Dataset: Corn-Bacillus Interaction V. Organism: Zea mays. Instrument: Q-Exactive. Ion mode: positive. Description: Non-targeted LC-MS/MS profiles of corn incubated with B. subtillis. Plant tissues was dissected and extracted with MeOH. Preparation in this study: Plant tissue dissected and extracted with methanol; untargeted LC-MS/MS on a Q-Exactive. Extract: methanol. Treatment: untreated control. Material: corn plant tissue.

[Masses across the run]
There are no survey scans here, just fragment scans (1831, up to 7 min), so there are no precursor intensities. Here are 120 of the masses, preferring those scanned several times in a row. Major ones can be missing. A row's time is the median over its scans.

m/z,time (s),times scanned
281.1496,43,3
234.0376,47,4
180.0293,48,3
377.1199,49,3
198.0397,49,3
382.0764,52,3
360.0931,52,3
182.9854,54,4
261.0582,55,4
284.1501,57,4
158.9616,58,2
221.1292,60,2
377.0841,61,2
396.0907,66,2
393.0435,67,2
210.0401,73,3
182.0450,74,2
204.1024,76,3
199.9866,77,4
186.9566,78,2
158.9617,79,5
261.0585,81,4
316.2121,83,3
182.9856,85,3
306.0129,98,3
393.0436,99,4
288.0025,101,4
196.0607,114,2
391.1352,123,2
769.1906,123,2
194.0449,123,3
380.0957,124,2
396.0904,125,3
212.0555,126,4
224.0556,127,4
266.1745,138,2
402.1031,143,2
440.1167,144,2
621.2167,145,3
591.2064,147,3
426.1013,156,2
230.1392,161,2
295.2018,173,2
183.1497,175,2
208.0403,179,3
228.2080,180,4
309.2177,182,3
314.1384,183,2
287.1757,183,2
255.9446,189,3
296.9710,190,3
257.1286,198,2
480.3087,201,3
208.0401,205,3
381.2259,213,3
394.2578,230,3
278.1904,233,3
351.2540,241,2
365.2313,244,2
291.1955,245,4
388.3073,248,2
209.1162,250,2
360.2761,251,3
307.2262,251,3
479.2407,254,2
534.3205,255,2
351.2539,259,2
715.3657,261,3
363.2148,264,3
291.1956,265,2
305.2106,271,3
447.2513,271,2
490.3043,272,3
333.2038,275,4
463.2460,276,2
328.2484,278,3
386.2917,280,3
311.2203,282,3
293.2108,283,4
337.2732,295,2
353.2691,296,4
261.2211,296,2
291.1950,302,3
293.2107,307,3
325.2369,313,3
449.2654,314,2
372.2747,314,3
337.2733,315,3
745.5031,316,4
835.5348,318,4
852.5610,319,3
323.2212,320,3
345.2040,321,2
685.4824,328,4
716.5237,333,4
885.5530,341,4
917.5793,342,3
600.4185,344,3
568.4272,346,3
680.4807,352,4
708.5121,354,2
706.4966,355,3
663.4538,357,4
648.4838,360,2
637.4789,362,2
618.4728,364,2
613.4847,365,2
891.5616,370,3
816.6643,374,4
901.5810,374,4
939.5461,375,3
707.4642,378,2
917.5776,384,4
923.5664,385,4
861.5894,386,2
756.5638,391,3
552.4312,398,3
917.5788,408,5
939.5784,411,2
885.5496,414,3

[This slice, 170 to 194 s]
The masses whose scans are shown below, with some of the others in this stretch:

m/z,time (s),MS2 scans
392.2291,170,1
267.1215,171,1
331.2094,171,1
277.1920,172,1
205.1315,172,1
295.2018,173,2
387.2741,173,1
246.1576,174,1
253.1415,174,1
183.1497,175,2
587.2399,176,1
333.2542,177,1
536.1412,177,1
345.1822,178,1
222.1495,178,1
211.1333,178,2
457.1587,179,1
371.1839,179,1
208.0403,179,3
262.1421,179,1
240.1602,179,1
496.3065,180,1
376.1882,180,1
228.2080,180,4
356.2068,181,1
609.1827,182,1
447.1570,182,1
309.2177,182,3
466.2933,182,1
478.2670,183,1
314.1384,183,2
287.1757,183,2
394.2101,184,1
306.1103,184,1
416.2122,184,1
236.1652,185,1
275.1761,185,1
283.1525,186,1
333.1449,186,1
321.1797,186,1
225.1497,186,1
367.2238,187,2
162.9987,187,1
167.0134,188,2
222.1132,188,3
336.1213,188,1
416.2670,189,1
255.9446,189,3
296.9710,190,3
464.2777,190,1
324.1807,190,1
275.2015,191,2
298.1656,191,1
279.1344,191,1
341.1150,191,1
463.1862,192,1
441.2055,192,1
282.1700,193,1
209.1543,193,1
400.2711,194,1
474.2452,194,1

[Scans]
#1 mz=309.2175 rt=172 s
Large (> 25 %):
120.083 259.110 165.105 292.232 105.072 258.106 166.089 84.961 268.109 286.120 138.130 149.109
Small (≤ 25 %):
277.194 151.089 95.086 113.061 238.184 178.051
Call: By mass alone: 95.086 C7H11+. No confident formula. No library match.

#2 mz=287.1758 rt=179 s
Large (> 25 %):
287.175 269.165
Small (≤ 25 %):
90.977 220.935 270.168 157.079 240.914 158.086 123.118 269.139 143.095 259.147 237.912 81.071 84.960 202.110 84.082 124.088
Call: Tentative composition C17H23N2O2+. A better scan would help confirm this.
Fragment ions: 123.118 C9H15+; 269.165 C17H21N2O+ loss of H2O; 287.175 C17H23N2O2+ (precursor)

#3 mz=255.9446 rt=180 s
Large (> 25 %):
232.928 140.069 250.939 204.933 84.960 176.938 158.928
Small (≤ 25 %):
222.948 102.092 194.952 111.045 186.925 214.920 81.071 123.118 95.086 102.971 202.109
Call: Reads as inorganic or metal-containing ion.

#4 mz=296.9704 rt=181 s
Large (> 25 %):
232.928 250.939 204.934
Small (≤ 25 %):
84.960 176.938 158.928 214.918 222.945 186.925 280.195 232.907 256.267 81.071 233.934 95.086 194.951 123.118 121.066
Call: Reads as inorganic or metal-containing ion.

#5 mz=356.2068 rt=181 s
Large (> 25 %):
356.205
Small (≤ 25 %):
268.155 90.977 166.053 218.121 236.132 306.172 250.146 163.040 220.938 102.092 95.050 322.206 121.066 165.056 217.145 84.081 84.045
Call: By mass alone: 102.092 C5H12NO+, 84.081 C5H10N+, 84.045 C4H6NO+. No confident formula. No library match.

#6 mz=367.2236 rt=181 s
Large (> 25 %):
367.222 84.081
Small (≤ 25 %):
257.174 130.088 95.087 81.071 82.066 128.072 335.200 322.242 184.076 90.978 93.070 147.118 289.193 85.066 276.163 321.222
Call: By mass alone: 147.118 C11H15+, 128.072 C6H10NO2+, 95.087 C7H11+, 93.070 C7H9+, 85.066 C5H9O+, 84.081 C5H10N+, 82.066 C5H8N+, 81.071 C6H9+. No confident formula. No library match.

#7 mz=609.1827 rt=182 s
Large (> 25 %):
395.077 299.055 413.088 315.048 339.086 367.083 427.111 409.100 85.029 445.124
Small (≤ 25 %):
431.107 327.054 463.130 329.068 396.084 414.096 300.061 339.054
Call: Ion C28H33O15+, likely [M+H]+ of C28H32O15; structure open.
Fragment ions: 85.029 C4H5O2+; 299.055 C16H11O6+; 300.061 C16H12O6+•; 315.048 C16H11O7+; 327.054 C10H15O12+; 329.068 C17H13O7+; 339.054 C11H15O12+; 339.086 C19H15O6+; 367.083 C20H15O7+; 396.084 C21H16O8+•; 409.100 C15H21O13+; 413.088 C21H17O9+; 414.096 C21H18O9+•; 427.111 C15H23O14+

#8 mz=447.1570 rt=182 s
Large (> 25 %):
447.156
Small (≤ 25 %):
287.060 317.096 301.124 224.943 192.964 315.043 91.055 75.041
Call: Ion C20H28N2NaO6S+, likely [M+Na]+ of C20H28N2O6S; structure open. A better scan would help confirm this.
Fragment ions: 91.055 C7H7+; 287.060 C12H15O6S+; 447.156 C20H28N2NaO6S+ (precursor)

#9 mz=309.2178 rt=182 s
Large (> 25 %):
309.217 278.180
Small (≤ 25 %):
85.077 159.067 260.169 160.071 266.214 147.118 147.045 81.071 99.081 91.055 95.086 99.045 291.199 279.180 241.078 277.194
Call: Tentative composition C17H29N2O3+. A better scan would help confirm this.

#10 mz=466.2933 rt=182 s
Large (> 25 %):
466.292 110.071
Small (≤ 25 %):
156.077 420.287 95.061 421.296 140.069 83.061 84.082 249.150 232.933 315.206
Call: Precursor loses CH2O2 to 420.287. By mass alone: 95.061 C5H7N2+, 83.061 C4H7N2+. Tentative formulas, best first: C24H40N3O6+ 0.34. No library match.

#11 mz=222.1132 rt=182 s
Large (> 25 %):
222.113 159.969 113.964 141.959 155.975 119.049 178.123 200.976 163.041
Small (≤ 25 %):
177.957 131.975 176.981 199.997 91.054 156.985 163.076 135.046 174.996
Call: Composition C12H16NO3+; not identified further. A better scan would help confirm this. Some main peaks are unassigned, so the spectrum may be mixed.

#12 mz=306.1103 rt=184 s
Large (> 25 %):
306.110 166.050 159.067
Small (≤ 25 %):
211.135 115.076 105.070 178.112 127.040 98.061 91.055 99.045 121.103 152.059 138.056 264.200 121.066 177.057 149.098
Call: By mass alone: 121.066 C8H9O+, 115.076 C6H11O2+, 105.070 C8H9+, 99.045 C5H7O2+, 91.055 C7H7+. Tentative formulas, best first: C12H21NO6P+ 0.40. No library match.

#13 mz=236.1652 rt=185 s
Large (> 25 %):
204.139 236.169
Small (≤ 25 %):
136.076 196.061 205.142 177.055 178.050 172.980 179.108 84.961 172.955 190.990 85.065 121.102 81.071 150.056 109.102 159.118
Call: Ion C14H22NO2+, likely [M+H]+ of C14H21NO2; structure open.
Fragment ions: 136.076 C8H10NO+; 204.139 C13H18NO+ loss of CH4O

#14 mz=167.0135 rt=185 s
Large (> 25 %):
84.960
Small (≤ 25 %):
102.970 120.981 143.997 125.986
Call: Reads as inorganic or metal-containing ion.

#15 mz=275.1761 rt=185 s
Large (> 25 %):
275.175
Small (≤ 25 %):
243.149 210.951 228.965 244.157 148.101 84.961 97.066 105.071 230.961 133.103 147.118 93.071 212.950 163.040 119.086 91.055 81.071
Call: Tentative composition C16H23N2O2+.
Fragment ions: 81.071 C6H9+; 91.055 C7H7+; 93.071 C7H9+; 97.066 C6H9O+; 105.071 C8H9+; 119.086 C9H11+; 243.149 C15H19N2O+ loss of CH4O; 244.157 C15H20N2O+•; 275.175 C16H23N2O2+ (precursor)

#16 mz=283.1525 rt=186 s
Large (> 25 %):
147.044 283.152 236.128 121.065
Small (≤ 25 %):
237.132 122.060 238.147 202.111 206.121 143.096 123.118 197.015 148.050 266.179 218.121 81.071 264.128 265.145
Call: Tentative composition C13H24NaO5+. A better scan would help confirm this.

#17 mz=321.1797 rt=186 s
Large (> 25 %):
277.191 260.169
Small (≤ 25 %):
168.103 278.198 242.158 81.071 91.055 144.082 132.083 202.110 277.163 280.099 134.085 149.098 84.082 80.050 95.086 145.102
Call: Precursor loses CO2 to 277.191. By mass alone: 145.102 C11H13+, 95.086 C7H11+, 91.055 C7H7+, 84.082 C5H10N+, 81.071 C6H9+, 80.050 C5H6N+. Tentative formulas, best first: C17H25N2O4+ 0.42. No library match.

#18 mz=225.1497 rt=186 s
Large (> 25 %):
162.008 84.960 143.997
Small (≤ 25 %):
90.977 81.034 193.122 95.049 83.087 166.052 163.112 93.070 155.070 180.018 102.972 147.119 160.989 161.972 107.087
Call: Ion C13H21O3+, likely [M+H]+ of C13H20O3; structure open. Some main peaks are unassigned, so the spectrum may be mixed.

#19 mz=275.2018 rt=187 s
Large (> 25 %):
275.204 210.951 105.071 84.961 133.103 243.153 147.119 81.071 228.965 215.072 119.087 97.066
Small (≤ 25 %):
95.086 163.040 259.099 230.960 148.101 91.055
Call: By mass alone: 119.087 C9H11+, 105.071 C8H9+, 97.066 C6H9O+, 95.086 C7H11+, 91.055 C7H7+, 81.071 C6H9+. No confident formula. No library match.

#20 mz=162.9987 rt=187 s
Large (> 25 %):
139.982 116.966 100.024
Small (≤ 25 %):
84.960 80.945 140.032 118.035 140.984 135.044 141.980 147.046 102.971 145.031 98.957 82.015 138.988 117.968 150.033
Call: Reads as inorganic or metal-containing ion.

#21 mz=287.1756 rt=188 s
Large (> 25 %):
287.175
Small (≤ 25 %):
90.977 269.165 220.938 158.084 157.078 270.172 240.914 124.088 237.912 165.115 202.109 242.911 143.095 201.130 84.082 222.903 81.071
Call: Tentative composition C17H23N2O2+. A better scan would help confirm this.

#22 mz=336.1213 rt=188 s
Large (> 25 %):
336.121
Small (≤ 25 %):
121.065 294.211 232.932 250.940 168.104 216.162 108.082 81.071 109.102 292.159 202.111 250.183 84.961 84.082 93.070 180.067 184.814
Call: Composition C18H19NNaO4+; not identified further. Another ion of the same compound would help confirm this.

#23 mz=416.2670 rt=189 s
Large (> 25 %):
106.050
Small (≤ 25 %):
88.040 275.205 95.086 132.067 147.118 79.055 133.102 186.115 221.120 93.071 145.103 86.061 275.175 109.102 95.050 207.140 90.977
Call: By mass alone: 147.118 C11H15+, 133.102 C10H13+, 109.102 C8H13+, 106.050 C3H8NO3+, 95.086 C7H11+, 95.050 C6H7O+, 93.071 C7H9+, 88.040 C3H6NO2+, 86.061 C4H8NO+, 79.055 C6H7+. No confident formula. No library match. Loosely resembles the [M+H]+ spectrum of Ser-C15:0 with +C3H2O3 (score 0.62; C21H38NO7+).

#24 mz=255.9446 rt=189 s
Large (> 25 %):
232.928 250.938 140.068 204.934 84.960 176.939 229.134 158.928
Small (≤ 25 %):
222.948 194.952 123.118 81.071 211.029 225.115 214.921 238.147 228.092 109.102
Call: Reads as inorganic or metal-containing ion.

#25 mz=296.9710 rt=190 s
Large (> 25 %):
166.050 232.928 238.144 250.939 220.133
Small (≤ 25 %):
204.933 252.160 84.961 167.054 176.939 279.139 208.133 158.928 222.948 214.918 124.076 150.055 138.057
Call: Reads as inorganic or metal-containing ion. A better scan would help confirm this.

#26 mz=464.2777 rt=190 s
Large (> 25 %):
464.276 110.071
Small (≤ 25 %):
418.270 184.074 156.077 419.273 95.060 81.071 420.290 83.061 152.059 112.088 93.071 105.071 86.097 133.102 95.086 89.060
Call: Precursor loses CO2 to 420.290, CH2O2 to 418.270. By mass alone: 95.060 C5H7N2+, 93.071 C7H9+, 83.061 C4H7N2+, 81.071 C6H9+. Tentative formulas, best first: C24H38N3O6+ 0.20. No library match. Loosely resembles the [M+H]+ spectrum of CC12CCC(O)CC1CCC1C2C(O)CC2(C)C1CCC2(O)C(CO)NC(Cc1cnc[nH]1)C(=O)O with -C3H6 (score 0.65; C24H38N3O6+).

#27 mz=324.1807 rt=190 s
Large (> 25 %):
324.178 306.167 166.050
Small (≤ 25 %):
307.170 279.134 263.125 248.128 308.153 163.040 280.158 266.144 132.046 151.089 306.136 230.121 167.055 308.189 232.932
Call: Tentative composition C15H27NNaO5+.
Fragment ions: 163.040 C9H7O3+; 166.050 C8H8NO3+; 263.125 C13H20NaO4+ loss of C2H7NO; 306.167 C15H25NNaO4+ loss of H2O; 324.178 C15H27NNaO5+ (precursor)

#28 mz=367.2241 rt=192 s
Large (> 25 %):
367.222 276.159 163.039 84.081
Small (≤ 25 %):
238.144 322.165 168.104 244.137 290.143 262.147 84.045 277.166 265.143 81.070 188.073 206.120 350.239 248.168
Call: Precursor loses C2H7N to 322.165, C3H9NO2 to 276.159. By mass alone: 84.081 C5H10N+, 84.045 C4H6NO+, 81.070 C6H9+. No confident formula. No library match.

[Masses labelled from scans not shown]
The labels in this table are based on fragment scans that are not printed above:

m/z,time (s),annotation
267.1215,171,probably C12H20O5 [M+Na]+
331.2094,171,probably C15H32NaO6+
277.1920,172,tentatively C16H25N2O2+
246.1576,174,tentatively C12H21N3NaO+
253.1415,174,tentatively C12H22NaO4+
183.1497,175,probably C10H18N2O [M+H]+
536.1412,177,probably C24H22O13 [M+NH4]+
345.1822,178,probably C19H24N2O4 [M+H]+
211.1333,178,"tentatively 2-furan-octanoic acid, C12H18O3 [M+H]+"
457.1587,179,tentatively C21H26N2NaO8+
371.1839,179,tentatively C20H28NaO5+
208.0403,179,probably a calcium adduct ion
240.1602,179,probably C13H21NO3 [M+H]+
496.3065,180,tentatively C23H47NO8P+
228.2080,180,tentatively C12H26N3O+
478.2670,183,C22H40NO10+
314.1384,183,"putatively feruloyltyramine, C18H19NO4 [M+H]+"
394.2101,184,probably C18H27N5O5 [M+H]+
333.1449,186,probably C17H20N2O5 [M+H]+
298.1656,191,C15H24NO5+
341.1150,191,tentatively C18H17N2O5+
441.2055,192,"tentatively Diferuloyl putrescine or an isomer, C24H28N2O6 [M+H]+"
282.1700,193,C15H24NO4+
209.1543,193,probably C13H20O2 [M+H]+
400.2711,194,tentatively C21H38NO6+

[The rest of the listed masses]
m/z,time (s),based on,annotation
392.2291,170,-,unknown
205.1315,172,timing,probably [M+Na]+ of the molecule that gives 183.1497 (C10H18N2O)
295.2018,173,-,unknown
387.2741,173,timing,probably [2M+Na]+ of the molecule that gives 183.1497 (C10H18N2O)
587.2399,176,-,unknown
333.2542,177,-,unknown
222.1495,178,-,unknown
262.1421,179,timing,probably [M+Na]+ of the molecule that gives 240.1602 (C13H21NO3)
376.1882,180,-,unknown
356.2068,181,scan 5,unknown
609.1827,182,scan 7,probably C28H32O15 [M+H]+
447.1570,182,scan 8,probably C20H28N2O6S [M+Na]+
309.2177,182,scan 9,tentatively C17H29N2O3+
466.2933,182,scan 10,unknown
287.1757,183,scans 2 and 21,tentatively C17H23N2O2+
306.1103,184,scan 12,unknown
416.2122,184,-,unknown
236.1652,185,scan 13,probably C14H21NO2 [M+H]+
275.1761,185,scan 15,tentatively C16H23N2O2+
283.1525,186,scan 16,tentatively C13H24NaO5+
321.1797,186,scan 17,unknown
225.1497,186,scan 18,probably C13H20O3 [M+H]+ (the spectrum may be mixed)
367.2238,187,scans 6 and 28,unknown
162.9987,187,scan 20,probably an inorganic or metal-containing ion
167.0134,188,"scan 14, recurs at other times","probably an inorganic or metal-containing ion (perhaps background, or a peak's tail)"
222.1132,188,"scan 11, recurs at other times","probably C12H16NO3+ (the spectrum may be mixed) (perhaps background, or a peak's tail)"
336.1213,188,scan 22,probably C18H19NNaO4+
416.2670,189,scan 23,unknown
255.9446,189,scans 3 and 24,probably an inorganic or metal-containing ion
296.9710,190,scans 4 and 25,probably an inorganic or metal-containing ion
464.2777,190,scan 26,unknown
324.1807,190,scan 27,tentatively C15H27NNaO5+
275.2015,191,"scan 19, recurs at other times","unknown (perhaps background, or a peak's tail)"
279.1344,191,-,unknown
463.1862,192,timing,probably [M+Na]+ of the molecule that gives 441.2055 (tentatively Diferuloyl putrescine or an isomer)
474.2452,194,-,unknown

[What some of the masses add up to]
- At 175 s, 3 masses probably come from one molecule, C10H18N2O: 183.1497 [M+H]+, 205.1315 [M+Na]+ and 387.2741 [2M+Na]+.
- At 179 s, 2 masses probably come from one molecule, C13H21NO3: 240.1602 [M+H]+ and 262.1421 [M+Na]+.
- At 192 s, 2 masses probably come from one molecule, tentatively Diferuloyl putrescine or an isomer (C24H28N2O6): 441.2055 [M+H]+ and 463.1862 [M+Na]+.